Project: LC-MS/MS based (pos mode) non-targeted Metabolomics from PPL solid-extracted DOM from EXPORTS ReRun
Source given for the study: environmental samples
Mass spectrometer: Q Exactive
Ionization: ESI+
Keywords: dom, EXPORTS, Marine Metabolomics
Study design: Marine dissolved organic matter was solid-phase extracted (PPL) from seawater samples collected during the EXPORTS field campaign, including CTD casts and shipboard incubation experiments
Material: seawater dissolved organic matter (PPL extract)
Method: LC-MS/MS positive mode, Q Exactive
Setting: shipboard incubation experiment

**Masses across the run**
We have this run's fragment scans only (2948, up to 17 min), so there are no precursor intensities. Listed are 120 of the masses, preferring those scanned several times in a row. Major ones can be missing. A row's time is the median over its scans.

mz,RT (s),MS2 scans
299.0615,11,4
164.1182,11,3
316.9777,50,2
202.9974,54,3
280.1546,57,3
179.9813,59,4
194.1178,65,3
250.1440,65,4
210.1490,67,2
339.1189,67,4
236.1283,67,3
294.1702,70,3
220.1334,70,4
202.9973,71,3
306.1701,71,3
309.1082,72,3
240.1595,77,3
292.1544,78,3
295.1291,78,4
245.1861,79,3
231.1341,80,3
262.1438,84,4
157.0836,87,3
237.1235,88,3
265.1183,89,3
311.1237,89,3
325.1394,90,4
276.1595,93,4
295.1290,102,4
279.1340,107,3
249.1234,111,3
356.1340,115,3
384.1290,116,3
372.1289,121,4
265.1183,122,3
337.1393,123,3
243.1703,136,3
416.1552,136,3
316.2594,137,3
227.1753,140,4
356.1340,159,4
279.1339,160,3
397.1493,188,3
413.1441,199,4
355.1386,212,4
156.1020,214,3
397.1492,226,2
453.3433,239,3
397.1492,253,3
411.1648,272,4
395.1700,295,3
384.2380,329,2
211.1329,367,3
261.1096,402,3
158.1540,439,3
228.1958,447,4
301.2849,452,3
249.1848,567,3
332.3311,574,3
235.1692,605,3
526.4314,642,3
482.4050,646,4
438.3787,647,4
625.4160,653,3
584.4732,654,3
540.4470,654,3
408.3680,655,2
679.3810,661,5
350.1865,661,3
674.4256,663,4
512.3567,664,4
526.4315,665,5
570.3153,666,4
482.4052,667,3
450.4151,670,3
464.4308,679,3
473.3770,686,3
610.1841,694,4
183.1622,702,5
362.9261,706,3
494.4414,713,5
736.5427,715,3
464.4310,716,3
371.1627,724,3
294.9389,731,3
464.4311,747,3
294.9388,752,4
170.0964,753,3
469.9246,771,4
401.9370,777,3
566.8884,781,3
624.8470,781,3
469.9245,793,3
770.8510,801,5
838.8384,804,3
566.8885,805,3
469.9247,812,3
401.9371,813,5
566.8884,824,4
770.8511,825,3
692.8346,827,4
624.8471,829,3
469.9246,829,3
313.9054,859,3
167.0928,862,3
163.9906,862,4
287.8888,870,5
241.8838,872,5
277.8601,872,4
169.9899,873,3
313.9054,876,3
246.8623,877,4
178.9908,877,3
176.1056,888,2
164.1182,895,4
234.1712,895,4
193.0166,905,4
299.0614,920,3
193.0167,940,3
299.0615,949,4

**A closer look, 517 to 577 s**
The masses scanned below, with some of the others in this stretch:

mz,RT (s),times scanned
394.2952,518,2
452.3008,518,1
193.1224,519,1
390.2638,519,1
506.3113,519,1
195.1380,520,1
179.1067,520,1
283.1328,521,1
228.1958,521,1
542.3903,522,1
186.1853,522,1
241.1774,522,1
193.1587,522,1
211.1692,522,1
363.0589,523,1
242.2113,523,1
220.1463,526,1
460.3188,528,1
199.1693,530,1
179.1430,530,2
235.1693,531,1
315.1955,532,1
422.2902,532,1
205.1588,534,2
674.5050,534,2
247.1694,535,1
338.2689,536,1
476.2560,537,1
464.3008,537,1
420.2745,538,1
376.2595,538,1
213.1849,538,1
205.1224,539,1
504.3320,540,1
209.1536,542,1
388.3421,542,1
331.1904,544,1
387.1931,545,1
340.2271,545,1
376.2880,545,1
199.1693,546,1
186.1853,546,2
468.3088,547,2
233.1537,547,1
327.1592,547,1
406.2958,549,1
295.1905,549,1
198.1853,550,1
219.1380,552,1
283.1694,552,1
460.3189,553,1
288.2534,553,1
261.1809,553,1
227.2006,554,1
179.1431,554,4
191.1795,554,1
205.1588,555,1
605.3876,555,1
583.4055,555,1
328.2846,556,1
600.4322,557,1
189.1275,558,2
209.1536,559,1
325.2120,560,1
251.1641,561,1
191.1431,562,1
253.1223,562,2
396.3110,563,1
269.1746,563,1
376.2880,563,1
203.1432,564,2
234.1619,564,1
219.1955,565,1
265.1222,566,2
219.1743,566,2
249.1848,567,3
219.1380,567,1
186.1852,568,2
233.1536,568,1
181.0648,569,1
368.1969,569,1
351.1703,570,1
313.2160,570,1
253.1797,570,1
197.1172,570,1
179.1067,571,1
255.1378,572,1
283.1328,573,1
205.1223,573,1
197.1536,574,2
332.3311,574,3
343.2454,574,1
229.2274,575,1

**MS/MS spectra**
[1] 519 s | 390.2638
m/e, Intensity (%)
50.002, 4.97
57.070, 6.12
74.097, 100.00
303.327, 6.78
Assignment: Ion formula probably C23H36NO4+. A better scan would help confirm this. Estimated probability 0.83.
Peaks:
  m/z 50.002 C3N+
  m/z 57.070 C4H9+
  m/z 74.097 C4H12N+

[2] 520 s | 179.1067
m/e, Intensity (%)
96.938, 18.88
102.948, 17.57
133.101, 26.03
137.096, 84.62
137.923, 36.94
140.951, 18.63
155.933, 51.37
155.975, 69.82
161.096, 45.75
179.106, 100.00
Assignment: The ion is C11H15O2+.

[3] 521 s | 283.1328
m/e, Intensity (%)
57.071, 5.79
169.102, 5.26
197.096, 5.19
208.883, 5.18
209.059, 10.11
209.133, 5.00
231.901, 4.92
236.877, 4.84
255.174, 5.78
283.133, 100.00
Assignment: Ion formula probably C18H19O3+. Estimated probability 0.80.
Peaks:
  m/z 57.071 C4H9+
  m/z 169.102 C13H13+
  m/z 197.096 C14H13O+ (loss of C4H6O2)
  m/z 209.059 C14H9O2+ (loss of C4H10O)
  m/z 209.133 C16H17+ (loss of C2H2O3)
  m/z 283.133 precursor

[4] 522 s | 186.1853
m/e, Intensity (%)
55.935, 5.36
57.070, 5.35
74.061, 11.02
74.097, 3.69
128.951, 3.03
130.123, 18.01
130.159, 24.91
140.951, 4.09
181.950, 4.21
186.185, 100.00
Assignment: C11H24NO+; most likely C11H23NO as [M+H]+. No structure assigned. Estimated probability 1.00.
Structure candidates for C11H23NO [M+H]+, most likely first:
  0.36 N,N-dibutylpropanamide, CCCCN(CCCC)C(=O)CC
  0.64 none of these
Peaks:
  m/z 57.070 C4H9+
  m/z 74.061 C3H8NO+
  m/z 74.097 C4H12N+
  m/z 130.123 C7H16NO+ (loss of C4H8)
  m/z 130.159 C8H20N+ (loss of C3H4O)
  m/z 186.185 precursor

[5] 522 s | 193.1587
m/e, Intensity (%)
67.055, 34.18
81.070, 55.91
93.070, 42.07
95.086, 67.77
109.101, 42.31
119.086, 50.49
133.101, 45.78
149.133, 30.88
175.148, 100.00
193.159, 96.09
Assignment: Level 3: related to the [M+H-2H2O]+ ion of 12-Hydroxy lauric acid, O=C(O)CCCCCCCCCCCO, with +C (+12.0000 Da). (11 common, 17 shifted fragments) That gives C13H21O+.
Peaks:
  m/z 67.055 C5H7+
  m/z 81.070 C6H9+
  m/z 93.070 C7H9+
  m/z 95.086 C7H11+ (loss of C6H10O)
  m/z 109.101 C8H13+ (loss of C5H8O)
  m/z 119.086 C9H11+ (loss of C4H10O)
  m/z 133.101 C10H13+ (loss of C3H8O)
  m/z 149.133 C11H17+ (loss of C2H4O)
  m/z 175.148 C13H19+ (loss of H2O)
  m/z 193.159 precursor

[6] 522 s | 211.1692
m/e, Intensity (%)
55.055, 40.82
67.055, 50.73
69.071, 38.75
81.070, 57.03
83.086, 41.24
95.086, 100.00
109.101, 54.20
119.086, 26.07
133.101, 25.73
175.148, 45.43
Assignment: Likely the lipid FA 13:1;O (C13H24O3, [M+H-H2O]+). Estimated probability 0.74.
Peaks:
  m/z 55.055 C4H7+
  m/z 67.055 C5H7+
  m/z 69.071 C5H9+
  m/z 81.070 C6H9+
  m/z 83.086 C6H11+
  m/z 95.086 C7H11+
  m/z 109.101 C8H13+
  m/z 133.101 C10H13+
  m/z 175.148 C13H19+ (loss of 2 H2O)

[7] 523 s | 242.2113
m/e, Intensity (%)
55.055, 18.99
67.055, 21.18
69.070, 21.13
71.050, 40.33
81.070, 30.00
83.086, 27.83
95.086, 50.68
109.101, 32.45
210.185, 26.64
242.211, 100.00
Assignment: The ion is C14H28NO2+. Estimated probability 1.00.
Peaks:
  m/z 55.055 C4H7+
  m/z 67.055 C5H7+
  m/z 69.070 C5H9+
  m/z 71.050 C4H7O+
  m/z 81.070 C6H9+
  m/z 83.086 C6H11+
  m/z 95.086 C7H11+
  m/z 109.101 C8H13+
  m/z 210.185 C13H24NO+ (loss of CH4O)
  m/z 242.211 precursor

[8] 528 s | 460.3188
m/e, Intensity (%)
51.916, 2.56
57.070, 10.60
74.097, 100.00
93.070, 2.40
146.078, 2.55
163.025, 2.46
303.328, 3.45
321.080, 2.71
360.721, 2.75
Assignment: Low-mass fragments fit 74.097 C4H12N+, 57.070 C4H9+. Candidate ion formulas, none certain: C24H47NO5P+ 0.27. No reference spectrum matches.

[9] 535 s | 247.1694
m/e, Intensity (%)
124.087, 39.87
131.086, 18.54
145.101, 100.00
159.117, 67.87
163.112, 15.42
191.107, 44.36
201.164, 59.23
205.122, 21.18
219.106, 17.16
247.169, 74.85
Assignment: The ion is C16H23O2+. Estimated probability 1.00.
Peaks:
  m/z 131.086 C10H11+
  m/z 145.101 C11H13+
  m/z 159.117 C12H15+ (loss of C4H8O2)
  m/z 163.112 C11H15O+ (loss of C5H8O)
  m/z 191.107 C12H15O2+ (loss of C4H8)
  m/z 201.164 C15H21+ (loss of CH2O2)
  m/z 205.122 C13H17O2+ (loss of C3H6)
  m/z 247.169 precursor

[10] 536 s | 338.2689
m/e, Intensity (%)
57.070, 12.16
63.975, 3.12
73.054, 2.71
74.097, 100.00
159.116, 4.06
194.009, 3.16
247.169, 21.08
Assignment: The ion is C20H36NO3+. Estimated probability 0.99.
Peaks:
  m/z 57.070 C4H9+
  m/z 74.097 C4H12N+

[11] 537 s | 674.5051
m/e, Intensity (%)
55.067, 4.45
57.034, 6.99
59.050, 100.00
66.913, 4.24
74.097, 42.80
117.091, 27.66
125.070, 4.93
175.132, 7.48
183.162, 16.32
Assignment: The ion is C33H72NO12+. Estimated probability 0.97. Class: Organooxygen compounds.
Peaks:
  m/z 57.034 C3H5O+
  m/z 59.050 C3H7O+
  m/z 117.091 C6H13O2+
  m/z 175.132 C9H19O3+

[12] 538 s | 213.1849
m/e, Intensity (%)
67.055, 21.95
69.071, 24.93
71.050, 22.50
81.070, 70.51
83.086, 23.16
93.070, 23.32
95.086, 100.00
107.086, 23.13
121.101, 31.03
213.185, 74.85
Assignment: C13H25O2+; most likely C13H24O2 as [M+H]+. No structure assigned. Estimated probability 0.91.
Peaks:
  m/z 67.055 C5H7+
  m/z 69.071 C5H9+
  m/z 71.050 C4H7O+
  m/z 81.070 C6H9+
  m/z 83.086 C6H11+
  m/z 93.070 C7H9+
  m/z 95.086 C7H11+
  m/z 107.086 C8H11+
  m/z 213.185 precursor

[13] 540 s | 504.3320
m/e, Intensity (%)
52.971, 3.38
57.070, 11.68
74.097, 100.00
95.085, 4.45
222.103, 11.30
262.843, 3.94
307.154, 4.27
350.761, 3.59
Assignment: Ion formula probably C29H46NO6+. A better scan would help confirm this. Estimated probability 0.83.
Peaks:
  m/z 57.070 C4H9+
  m/z 74.097 C4H12N+
  m/z 95.085 C7H11+
  m/z 307.154 C17H23O5+

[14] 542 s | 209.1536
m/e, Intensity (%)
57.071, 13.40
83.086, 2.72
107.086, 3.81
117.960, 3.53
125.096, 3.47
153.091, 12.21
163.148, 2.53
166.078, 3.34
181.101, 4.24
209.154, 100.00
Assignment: The ion is C13H21O2+. Estimated probability 1.00.
Peaks:
  m/z 57.071 C4H9+
  m/z 83.086 C6H11+
  m/z 107.086 C8H11+
  m/z 125.096 C8H13O+ (loss of C5H8O)
  m/z 153.091 C9H13O2+ (loss of C4H8)
  m/z 163.148 C12H19+ (loss of CH2O2)
  m/z 209.154 precursor

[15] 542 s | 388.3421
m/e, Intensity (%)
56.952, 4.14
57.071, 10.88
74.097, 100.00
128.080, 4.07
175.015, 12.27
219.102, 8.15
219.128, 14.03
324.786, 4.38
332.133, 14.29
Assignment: Ion formula probably C22H46NO4+. Estimated probability 0.80.
Peaks:
  m/z 57.071 C4H9+
  m/z 74.097 C4H12N+

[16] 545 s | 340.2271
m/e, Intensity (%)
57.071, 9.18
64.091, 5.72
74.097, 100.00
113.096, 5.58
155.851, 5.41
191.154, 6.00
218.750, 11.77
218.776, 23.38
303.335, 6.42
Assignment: Ion formula probably C22H30NO2+. A better scan would help confirm this. Estimated probability 0.82.
Peaks:
  m/z 57.071 C4H9+
  m/z 74.097 C4H12N+
  m/z 113.096 C7H13O+

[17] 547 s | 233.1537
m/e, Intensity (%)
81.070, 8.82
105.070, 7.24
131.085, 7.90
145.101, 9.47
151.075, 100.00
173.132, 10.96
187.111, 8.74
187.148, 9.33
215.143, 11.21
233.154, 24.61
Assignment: The ion is C15H21O2+. Estimated probability 1.00.
Structure candidates for C15H20O2 [M+H]+, most likely first:
  0.28 Helenine, C=C1C(=O)OC2CC3(C)CCCC(C)C3=CC12
  0.72 none of these
Peaks:
  m/z 81.070 C6H9+
  m/z 105.070 C8H9+
  m/z 131.085 C10H11+
  m/z 145.101 C11H13+ (loss of C4H8O2)
  m/z 151.075 C9H11O2+ (loss of C6H10)
  m/z 187.111 C13H15O+ (loss of C2H6O)
  m/z 187.148 C14H19+ (loss of CH2O2)
  m/z 215.143 C15H19O+ (loss of H2O)
  m/z 233.154 precursor

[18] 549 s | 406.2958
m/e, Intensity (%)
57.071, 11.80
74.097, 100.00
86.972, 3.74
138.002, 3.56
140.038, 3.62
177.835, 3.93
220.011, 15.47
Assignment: Ion formula probably C24H40NO4+. A better scan would help confirm this. Estimated probability 0.75.
Peaks:
  m/z 57.071 C4H9+
  m/z 74.097 C4H12N+

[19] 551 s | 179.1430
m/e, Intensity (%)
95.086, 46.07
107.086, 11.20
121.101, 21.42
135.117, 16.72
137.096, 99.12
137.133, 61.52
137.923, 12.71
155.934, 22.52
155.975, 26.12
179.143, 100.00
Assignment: The ion is C12H19O+. Estimated probability 1.00.
Peaks:
  m/z 95.086 C7H11+ (loss of C5H8O)
  m/z 107.086 C8H11+ (loss of C4H8O)
  m/z 121.101 C9H13+ (loss of C3H6O)
  m/z 135.117 C10H15+ (loss of C2H4O)
  m/z 137.096 C9H13O+ (loss of C3H6)
  m/z 137.133 C10H17+ (loss of C2H2O)
  m/z 179.143 precursor

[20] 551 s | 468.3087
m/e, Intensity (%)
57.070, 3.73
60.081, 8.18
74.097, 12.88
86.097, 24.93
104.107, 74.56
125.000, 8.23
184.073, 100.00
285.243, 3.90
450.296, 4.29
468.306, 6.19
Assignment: Fragments are those of a lysophosphatidylcholine. Mass fits LPC 14:0, C22H46NO7P, as [M+H]+. The spectrum gives chain length, not branching or attachment site.
Peaks:
  m/z 60.081 C3H10N+
  m/z 74.097 C4H12N+
  m/z 86.097 C5H12N+
  m/z 104.107 C5H14NO+
  m/z 125.000 C2H6O4P+
  m/z 184.073 C5H15NO4P+
  m/z 468.306 precursor

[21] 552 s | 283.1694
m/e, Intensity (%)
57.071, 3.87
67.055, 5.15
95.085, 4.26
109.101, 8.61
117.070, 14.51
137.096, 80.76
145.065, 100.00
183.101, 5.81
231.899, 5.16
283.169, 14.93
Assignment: C19H23O2+; most likely C19H22O2 as [M+H]+. No structure assigned. Estimated probability 0.89.
Peaks:
  m/z 67.055 C5H7+
  m/z 95.085 C7H11+
  m/z 109.101 C8H13+
  m/z 117.070 C9H9+
  m/z 137.096 C9H13O+
  m/z 145.065 C10H9O+
  m/z 283.169 precursor

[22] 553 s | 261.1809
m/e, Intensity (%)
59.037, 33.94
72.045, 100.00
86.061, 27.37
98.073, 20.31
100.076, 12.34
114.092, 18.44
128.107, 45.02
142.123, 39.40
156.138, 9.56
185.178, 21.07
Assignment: C12H25N2O4+; most likely C12H24N2O4 as [M+H]+. No structure assigned. Estimated probability 0.90.
Peaks:
  m/z 72.045 C3H6NO+
  m/z 86.061 C4H8NO+
  m/z 100.076 C5H10NO+
  m/z 114.092 C6H12NO+
  m/z 128.107 C7H14NO+
  m/z 142.123 C8H16NO+
  m/z 156.138 C9H18NO+

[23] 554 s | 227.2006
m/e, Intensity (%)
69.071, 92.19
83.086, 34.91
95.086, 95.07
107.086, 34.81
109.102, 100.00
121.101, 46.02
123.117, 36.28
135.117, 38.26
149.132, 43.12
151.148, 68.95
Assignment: C14H27O2+; most likely C14H26O2 as [M+H]+. No structure assigned. Estimated probability 0.95.
Peaks:
  m/z 69.071 C5H9+
  m/z 83.086 C6H11+
  m/z 95.086 C7H11+
  m/z 107.086 C8H11+
  m/z 109.102 C8H13+
  m/z 121.101 C9H13+
  m/z 123.117 C9H15+
  m/z 149.132 C11H17+
  m/z 151.148 C11H19+ (loss of C3H8O2)

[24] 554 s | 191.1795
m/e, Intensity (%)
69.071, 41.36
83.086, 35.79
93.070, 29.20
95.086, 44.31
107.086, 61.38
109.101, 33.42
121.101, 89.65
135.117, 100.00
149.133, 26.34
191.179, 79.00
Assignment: Comes out with scan 23, and together they fit one molecule, C14H26O2, as [M+H]+ there and [M+H-2H2O]+ here. The ion is then C14H23+.
Peaks:
  m/z 69.071 C5H9+
  m/z 83.086 C6H11+
  m/z 93.070 C7H9+ (loss of C7H14)
  m/z 95.086 C7H11+ (loss of C7H12)
  m/z 107.086 C8H11+ (loss of C6H12)
  m/z 109.101 C8H13+ (loss of C6H10)
  m/z 121.101 C9H13+ (loss of C5H10)
  m/z 135.117 C10H15+ (loss of C4H8)
  m/z 149.133 C11H17+ (loss of C3H6)
  m/z 191.179 precursor

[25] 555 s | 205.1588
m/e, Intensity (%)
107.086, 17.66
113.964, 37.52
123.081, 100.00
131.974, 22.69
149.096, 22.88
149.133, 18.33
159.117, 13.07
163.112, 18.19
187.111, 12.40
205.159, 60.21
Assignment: The ion is C14H21O+. Estimated probability 1.00.
Peaks:
  m/z 107.086 C8H11+ (loss of C6H10O)
  m/z 123.081 C8H11O+ (loss of C6H10)
  m/z 149.096 C10H13O+ (loss of C4H8)
  m/z 149.133 C11H17+ (loss of C3H4O)
  m/z 159.117 C12H15+ (loss of C2H6O)
  m/z 163.112 C11H15O+ (loss of C3H6)
  m/z 205.159 precursor

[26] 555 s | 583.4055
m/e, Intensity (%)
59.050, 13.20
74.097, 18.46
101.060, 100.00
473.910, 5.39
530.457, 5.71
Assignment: Low-mass fragments fit 101.060 C5H9O2+, 74.097 C4H12N+, 59.050 C3H7O+. No formula scored well. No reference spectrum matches.

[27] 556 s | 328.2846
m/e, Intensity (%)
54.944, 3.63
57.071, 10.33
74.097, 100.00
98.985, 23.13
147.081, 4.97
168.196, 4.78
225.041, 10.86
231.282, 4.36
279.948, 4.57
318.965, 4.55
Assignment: Ion formula probably C19H38NO3+. This ion alone may not settle the call. Estimated probability 0.70.
Peaks:
  m/z 57.071 C4H9+
  m/z 74.097 C4H12N+
  m/z 147.081 C10H11O+

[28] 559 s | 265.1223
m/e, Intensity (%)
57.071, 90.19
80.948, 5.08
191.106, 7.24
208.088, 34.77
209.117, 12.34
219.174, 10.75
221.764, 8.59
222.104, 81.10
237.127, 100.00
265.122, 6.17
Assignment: The ion is C18H17O2+. Estimated probability 0.99.
Peaks:
  m/z 57.071 C4H9+
  m/z 208.088 C15H12O+•
  m/z 222.104 C16H14O+•
  m/z 237.127 C17H17O+ (loss of CO)
  m/z 265.122 precursor

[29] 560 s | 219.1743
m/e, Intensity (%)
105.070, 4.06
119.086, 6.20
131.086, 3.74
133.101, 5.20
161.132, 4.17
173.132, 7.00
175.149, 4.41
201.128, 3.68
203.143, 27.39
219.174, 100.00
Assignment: The ion is C15H23O+. Estimated probability 1.00.
Peaks:
  m/z 105.070 C8H9+
  m/z 119.086 C9H11+
  m/z 131.086 C10H11+ (loss of C5H12O)
  m/z 133.101 C10H13+ (loss of C5H10O)
  m/z 161.132 C12H17+ (loss of C3H6O)
  m/z 173.132 C13H17+ (loss of C2H6O)
  m/z 175.149 C13H19+ (loss of C2H4O)
  m/z 203.143 C14H19O+ (loss of CH4)
  m/z 219.174 precursor

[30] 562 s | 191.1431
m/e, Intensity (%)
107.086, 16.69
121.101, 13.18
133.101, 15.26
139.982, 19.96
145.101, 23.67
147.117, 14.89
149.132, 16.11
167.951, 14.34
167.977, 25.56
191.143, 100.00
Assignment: The ion is C13H19O+. Estimated probability 0.98.
Peaks:
  m/z 107.086 C8H11+ (loss of C5H8O)
  m/z 121.101 C9H13+ (loss of C4H6O)
  m/z 133.101 C10H13+ (loss of C3H6O)
  m/z 145.101 C11H13+ (loss of C2H6O)
  m/z 147.117 C11H15+ (loss of C2H4O)
  m/z 149.132 C11H17+ (loss of C2H2O)
  m/z 191.143 precursor

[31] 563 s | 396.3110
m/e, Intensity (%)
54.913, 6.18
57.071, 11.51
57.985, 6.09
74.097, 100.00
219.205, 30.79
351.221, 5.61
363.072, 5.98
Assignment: Ion formula probably C23H42NO4+. Estimated probability 0.65.
Peaks:
  m/z 57.071 C4H9+
  m/z 74.097 C4H12N+

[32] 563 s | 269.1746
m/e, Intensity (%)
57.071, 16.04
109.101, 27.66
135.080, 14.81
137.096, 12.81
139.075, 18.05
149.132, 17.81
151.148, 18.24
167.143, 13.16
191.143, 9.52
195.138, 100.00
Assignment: C15H25O4+; most likely C15H24O4 as [M+H]+. No structure assigned. Estimated probability 0.91.
Peaks:
  m/z 57.071 C4H9+
  m/z 109.101 C8H13+
  m/z 135.080 C9H11O+
  m/z 137.096 C9H13O+
  m/z 139.075 C8H11O2+
  m/z 149.132 C11H17+
  m/z 151.148 C11H19+
  m/z 167.143 C11H19O+
  m/z 191.143 C13H19O+ (loss of C2H6O3)
  m/z 195.138 C12H19O2+ (loss of C3H6O2)

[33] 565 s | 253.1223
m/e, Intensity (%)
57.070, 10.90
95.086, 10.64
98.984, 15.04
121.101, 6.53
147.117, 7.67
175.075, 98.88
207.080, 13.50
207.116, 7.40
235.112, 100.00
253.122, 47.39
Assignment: C17H17O2+; most likely C17H16O2 as [M+H]+. No structure assigned. Estimated probability 0.95.
Peaks:
  m/z 57.070 C4H9+
  m/z 95.086 C7H11+
  m/z 121.101 C9H13+
  m/z 175.075 C11H11O2+ (loss of C6H6)
  m/z 235.112 C17H15O+ (loss of H2O)
  m/z 253.122 precursor

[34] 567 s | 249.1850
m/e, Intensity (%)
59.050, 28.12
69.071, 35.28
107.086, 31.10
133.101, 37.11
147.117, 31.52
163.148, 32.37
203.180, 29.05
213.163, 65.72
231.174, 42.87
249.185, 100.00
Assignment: The ion is C16H25O2+. Estimated probability 1.00.
Peaks:
  m/z 59.050 C3H7O+
  m/z 69.071 C5H9+
  m/z 107.086 C8H11+
  m/z 133.101 C10H13+
  m/z 147.117 C11H15+
  m/z 163.148 C12H19+ (loss of C4H6O2)
  m/z 203.180 C15H23+ (loss of CH2O2)
  m/z 213.163 C16H21+ (loss of 2 H2O)
  m/z 231.174 C16H23O+ (loss of H2O)
  m/z 249.185 precursor

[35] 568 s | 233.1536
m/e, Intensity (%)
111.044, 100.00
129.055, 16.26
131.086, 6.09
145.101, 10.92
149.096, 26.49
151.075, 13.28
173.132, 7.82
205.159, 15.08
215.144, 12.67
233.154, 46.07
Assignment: The ion is C15H21O2+. Estimated probability 1.00.
Peaks:
  m/z 111.044 C6H7O2+
  m/z 131.086 C10H11+
  m/z 145.101 C11H13+ (loss of C4H8O2)
  m/z 149.096 C10H13O+ (loss of C5H8O)
  m/z 151.075 C9H11O2+ (loss of C6H10)
  m/z 173.132 C13H17+ (loss of C2H4O2)
  m/z 205.159 C14H21O+ (loss of CO)
  m/z 215.144 C15H19O+ (loss of H2O)
  m/z 233.154 precursor

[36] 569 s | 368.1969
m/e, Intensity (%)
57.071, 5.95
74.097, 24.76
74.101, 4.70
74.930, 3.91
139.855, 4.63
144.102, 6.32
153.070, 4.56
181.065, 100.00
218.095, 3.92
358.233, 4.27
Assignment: Ion formula probably C21H26N3O3+. Estimated probability 0.83.
Peaks:
  m/z 57.071 C4H9+
  m/z 74.097 C4H12N+
  m/z 144.102 C7H14NO2+
  m/z 153.070 C12H9+
  m/z 181.065 C13H9O+

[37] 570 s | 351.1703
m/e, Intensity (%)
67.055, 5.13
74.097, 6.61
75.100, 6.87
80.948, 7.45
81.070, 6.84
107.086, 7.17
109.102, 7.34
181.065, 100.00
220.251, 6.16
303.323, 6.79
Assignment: The ion is C21H23N2O3+. Estimated probability 0.99.
Peaks:
  m/z 67.055 C5H7+
  m/z 74.097 C4H12N+
  m/z 81.070 C6H9+
  m/z 107.086 C8H11+
  m/z 109.102 C8H13+
  m/z 181.065 C13H9O+

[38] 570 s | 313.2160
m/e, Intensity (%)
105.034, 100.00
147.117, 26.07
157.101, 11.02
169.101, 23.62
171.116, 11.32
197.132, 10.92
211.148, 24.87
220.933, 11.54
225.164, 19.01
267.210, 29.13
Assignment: The ion is C21H29O2+. Estimated probability 1.00.
Peaks:
  m/z 105.034 C7H5O+
  m/z 147.117 C11H15+
  m/z 157.101 C12H13+
  m/z 169.101 C13H13+
  m/z 171.116 C13H15+
  m/z 225.164 C17H21+ (loss of C4H8O2)

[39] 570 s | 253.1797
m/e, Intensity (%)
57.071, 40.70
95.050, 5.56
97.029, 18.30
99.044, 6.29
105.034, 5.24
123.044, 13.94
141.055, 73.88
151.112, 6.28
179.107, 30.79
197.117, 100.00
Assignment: C15H25O3+; most likely C15H24O3 as [M+H]+. No structure assigned. Estimated probability 0.95.
Structure candidates for C15H24O3 [M+H]+, most likely first:
  0.09 5,7-ditert-butyl-8-oxabicyclo[3.2.1]octane-3,6-dione, CC(C)(C)C1C(=O)C2(C(C)(C)C)CC(=O)CC1O2
  0.04 CC(C)(C)CC(=O)C=CC=CC(=O)OC(C)(C)C (in silico)
  0.87 none of these
Peaks:
  m/z 57.071 C4H9+
  m/z 95.050 C6H7O+
  m/z 97.029 C5H5O2+
  m/z 99.044 C5H7O2+
  m/z 105.034 C7H5O+
  m/z 123.044 C7H7O2+
  m/z 141.055 C7H9O3+
  m/z 151.112 C10H15O+
  m/z 179.107 C11H15O2+ (loss of C4H10O)
  m/z 197.117 C11H17O3+ (loss of C4H8)

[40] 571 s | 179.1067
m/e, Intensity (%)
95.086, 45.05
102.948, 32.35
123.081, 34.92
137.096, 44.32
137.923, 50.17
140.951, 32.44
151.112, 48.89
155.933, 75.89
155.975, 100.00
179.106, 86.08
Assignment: C11H15O2+; most likely C11H14O2 as [M+H]+. No structure assigned.

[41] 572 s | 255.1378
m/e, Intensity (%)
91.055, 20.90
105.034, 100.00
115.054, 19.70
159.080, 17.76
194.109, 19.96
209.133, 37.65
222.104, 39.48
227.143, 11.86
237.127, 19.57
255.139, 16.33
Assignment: The ion is C17H19O2+. Estimated probability 1.00.
Peaks:
  m/z 91.055 C7H7+
  m/z 105.034 C7H5O+
  m/z 115.054 C9H7+
  m/z 159.080 C11H11O+ (loss of C6H8O)
  m/z 194.109 C15H14+•
  m/z 209.133 C16H17+ (loss of CH2O2)
  m/z 222.104 C16H14O+•
  m/z 227.143 C16H19O+ (loss of CO)
  m/z 237.127 C17H17O+ (loss of H2O)
  m/z 255.139 precursor

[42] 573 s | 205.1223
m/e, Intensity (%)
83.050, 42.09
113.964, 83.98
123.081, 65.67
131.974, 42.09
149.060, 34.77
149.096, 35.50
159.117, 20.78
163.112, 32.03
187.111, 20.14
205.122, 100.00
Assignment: The ion is C13H17O2+. Estimated probability 0.99.
Peaks:
  m/z 83.050 C5H7O+
  m/z 123.081 C8H11O+ (loss of C5H6O)
  m/z 149.060 C9H9O2+ (loss of C4H8)
  m/z 149.096 C10H13O+ (loss of C3H4O)
  m/z 159.117 C12H15+ (loss of CH2O2)
  m/z 163.112 C11H15O+ (loss of C2H2O)
  m/z 187.111 C13H15O+ (loss of H2O)
  m/z 205.122 precursor

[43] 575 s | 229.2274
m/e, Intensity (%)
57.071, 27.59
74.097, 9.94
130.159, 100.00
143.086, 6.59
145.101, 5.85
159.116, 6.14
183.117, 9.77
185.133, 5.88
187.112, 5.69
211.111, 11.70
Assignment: C13H29N2O+; most likely C13H28N2O as [M+H]+. No structure assigned. Estimated probability 0.97.
Peaks:
  m/z 57.071 C4H9+
  m/z 74.097 C4H12N+
  m/z 130.159 C8H20N+ (loss of C5H9NO)

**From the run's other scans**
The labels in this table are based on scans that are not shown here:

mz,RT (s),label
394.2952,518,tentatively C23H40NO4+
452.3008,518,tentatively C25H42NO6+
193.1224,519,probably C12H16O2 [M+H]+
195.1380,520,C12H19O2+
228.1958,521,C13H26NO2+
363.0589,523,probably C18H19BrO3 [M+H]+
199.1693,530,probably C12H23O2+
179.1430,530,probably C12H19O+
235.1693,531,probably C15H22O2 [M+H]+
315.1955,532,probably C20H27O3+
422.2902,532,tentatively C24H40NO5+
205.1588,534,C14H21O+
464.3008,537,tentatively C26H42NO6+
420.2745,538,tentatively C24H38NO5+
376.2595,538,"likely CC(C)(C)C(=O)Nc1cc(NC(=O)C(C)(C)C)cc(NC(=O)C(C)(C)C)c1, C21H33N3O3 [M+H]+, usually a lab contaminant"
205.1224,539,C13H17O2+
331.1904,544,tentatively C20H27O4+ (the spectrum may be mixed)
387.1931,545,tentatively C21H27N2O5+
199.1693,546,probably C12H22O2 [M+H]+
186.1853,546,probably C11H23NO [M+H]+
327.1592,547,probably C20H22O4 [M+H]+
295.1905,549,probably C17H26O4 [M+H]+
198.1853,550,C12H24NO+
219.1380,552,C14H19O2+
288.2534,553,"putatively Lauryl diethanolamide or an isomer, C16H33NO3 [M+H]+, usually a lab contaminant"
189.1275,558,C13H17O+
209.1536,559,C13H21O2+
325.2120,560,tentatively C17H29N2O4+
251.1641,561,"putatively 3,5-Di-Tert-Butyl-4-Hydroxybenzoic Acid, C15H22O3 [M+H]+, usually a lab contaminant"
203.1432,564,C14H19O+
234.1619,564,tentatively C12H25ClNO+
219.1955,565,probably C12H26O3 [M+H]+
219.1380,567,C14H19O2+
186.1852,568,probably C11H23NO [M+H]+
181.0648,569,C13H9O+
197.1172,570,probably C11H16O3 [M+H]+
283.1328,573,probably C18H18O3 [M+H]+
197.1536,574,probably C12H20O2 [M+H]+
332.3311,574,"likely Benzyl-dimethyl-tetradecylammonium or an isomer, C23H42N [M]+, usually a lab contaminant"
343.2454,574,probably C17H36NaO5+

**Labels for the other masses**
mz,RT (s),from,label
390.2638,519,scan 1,tentatively C23H36NO4+
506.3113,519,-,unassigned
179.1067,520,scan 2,probably C11H15O2+
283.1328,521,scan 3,tentatively C18H19O3+
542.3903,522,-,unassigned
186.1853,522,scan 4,probably C11H23NO [M+H]+
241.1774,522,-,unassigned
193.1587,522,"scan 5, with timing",probably [M+H-2H2O]+ of the molecule that gives 211.1692 (likely FA 13:1;O)
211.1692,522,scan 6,"likely FA 13:1;O, C13H24O3 [M+H-H2O]+"
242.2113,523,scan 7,C14H28NO2+
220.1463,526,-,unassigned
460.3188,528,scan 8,unassigned
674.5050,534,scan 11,C33H72NO12+
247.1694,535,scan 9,C16H23O2+
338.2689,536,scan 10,C20H36NO3+
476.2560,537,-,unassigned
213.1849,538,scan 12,probably C13H24O2 [M+H]+
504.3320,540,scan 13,tentatively C29H46NO6+
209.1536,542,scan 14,C13H21O2+
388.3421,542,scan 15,tentatively C22H46NO4+
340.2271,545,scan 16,tentatively C22H30NO2+
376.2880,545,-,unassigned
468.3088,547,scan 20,"LPC 14:0, C22H46NO7P [M+H]+"
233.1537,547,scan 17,C15H21O2+
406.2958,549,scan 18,tentatively C24H40NO4+
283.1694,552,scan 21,probably C19H22O2 [M+H]+
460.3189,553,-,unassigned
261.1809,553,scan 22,probably C12H24N2O4 [M+H]+
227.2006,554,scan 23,probably C14H26O2 [M+H]+
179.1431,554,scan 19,C12H19O+
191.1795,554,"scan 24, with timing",probably [M+H-2H2O]+ of the molecule that gives 227.2006 (C14H26O2)
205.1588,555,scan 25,C14H21O+
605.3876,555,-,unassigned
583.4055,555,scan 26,unassigned
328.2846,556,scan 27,tentatively C19H38NO3+
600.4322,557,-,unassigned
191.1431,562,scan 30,C13H19O+
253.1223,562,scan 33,probably C17H16O2 [M+H]+
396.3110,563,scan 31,tentatively C23H42NO4+
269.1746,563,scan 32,probably C15H24O4 [M+H]+
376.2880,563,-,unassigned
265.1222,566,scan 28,C18H17O2+
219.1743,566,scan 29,C15H23O+
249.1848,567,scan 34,C16H25O2+
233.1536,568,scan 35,C15H21O2+
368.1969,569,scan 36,tentatively C21H26N3O3+
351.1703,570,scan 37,C21H23N2O3+
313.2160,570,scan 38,C21H29O2+
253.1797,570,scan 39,probably C15H24O3 [M+H]+
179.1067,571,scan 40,probably C11H14O2 [M+H]+
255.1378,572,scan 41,C17H19O2+
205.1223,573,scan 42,C13H17O2+
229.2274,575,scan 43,probably C13H28N2O [M+H]+

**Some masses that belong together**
- At 522 s, 2 masses probably come from one molecule, likely FA 13:1;O (C13H24O3): 211.1692 [M+H-H2O]+ and 193.1587 [M+H-2H2O]+.
- At 554 s, 2 masses probably come from one molecule, C14H26O2: 227.2006 [M+H]+ and 191.1795 [M+H-2H2O]+.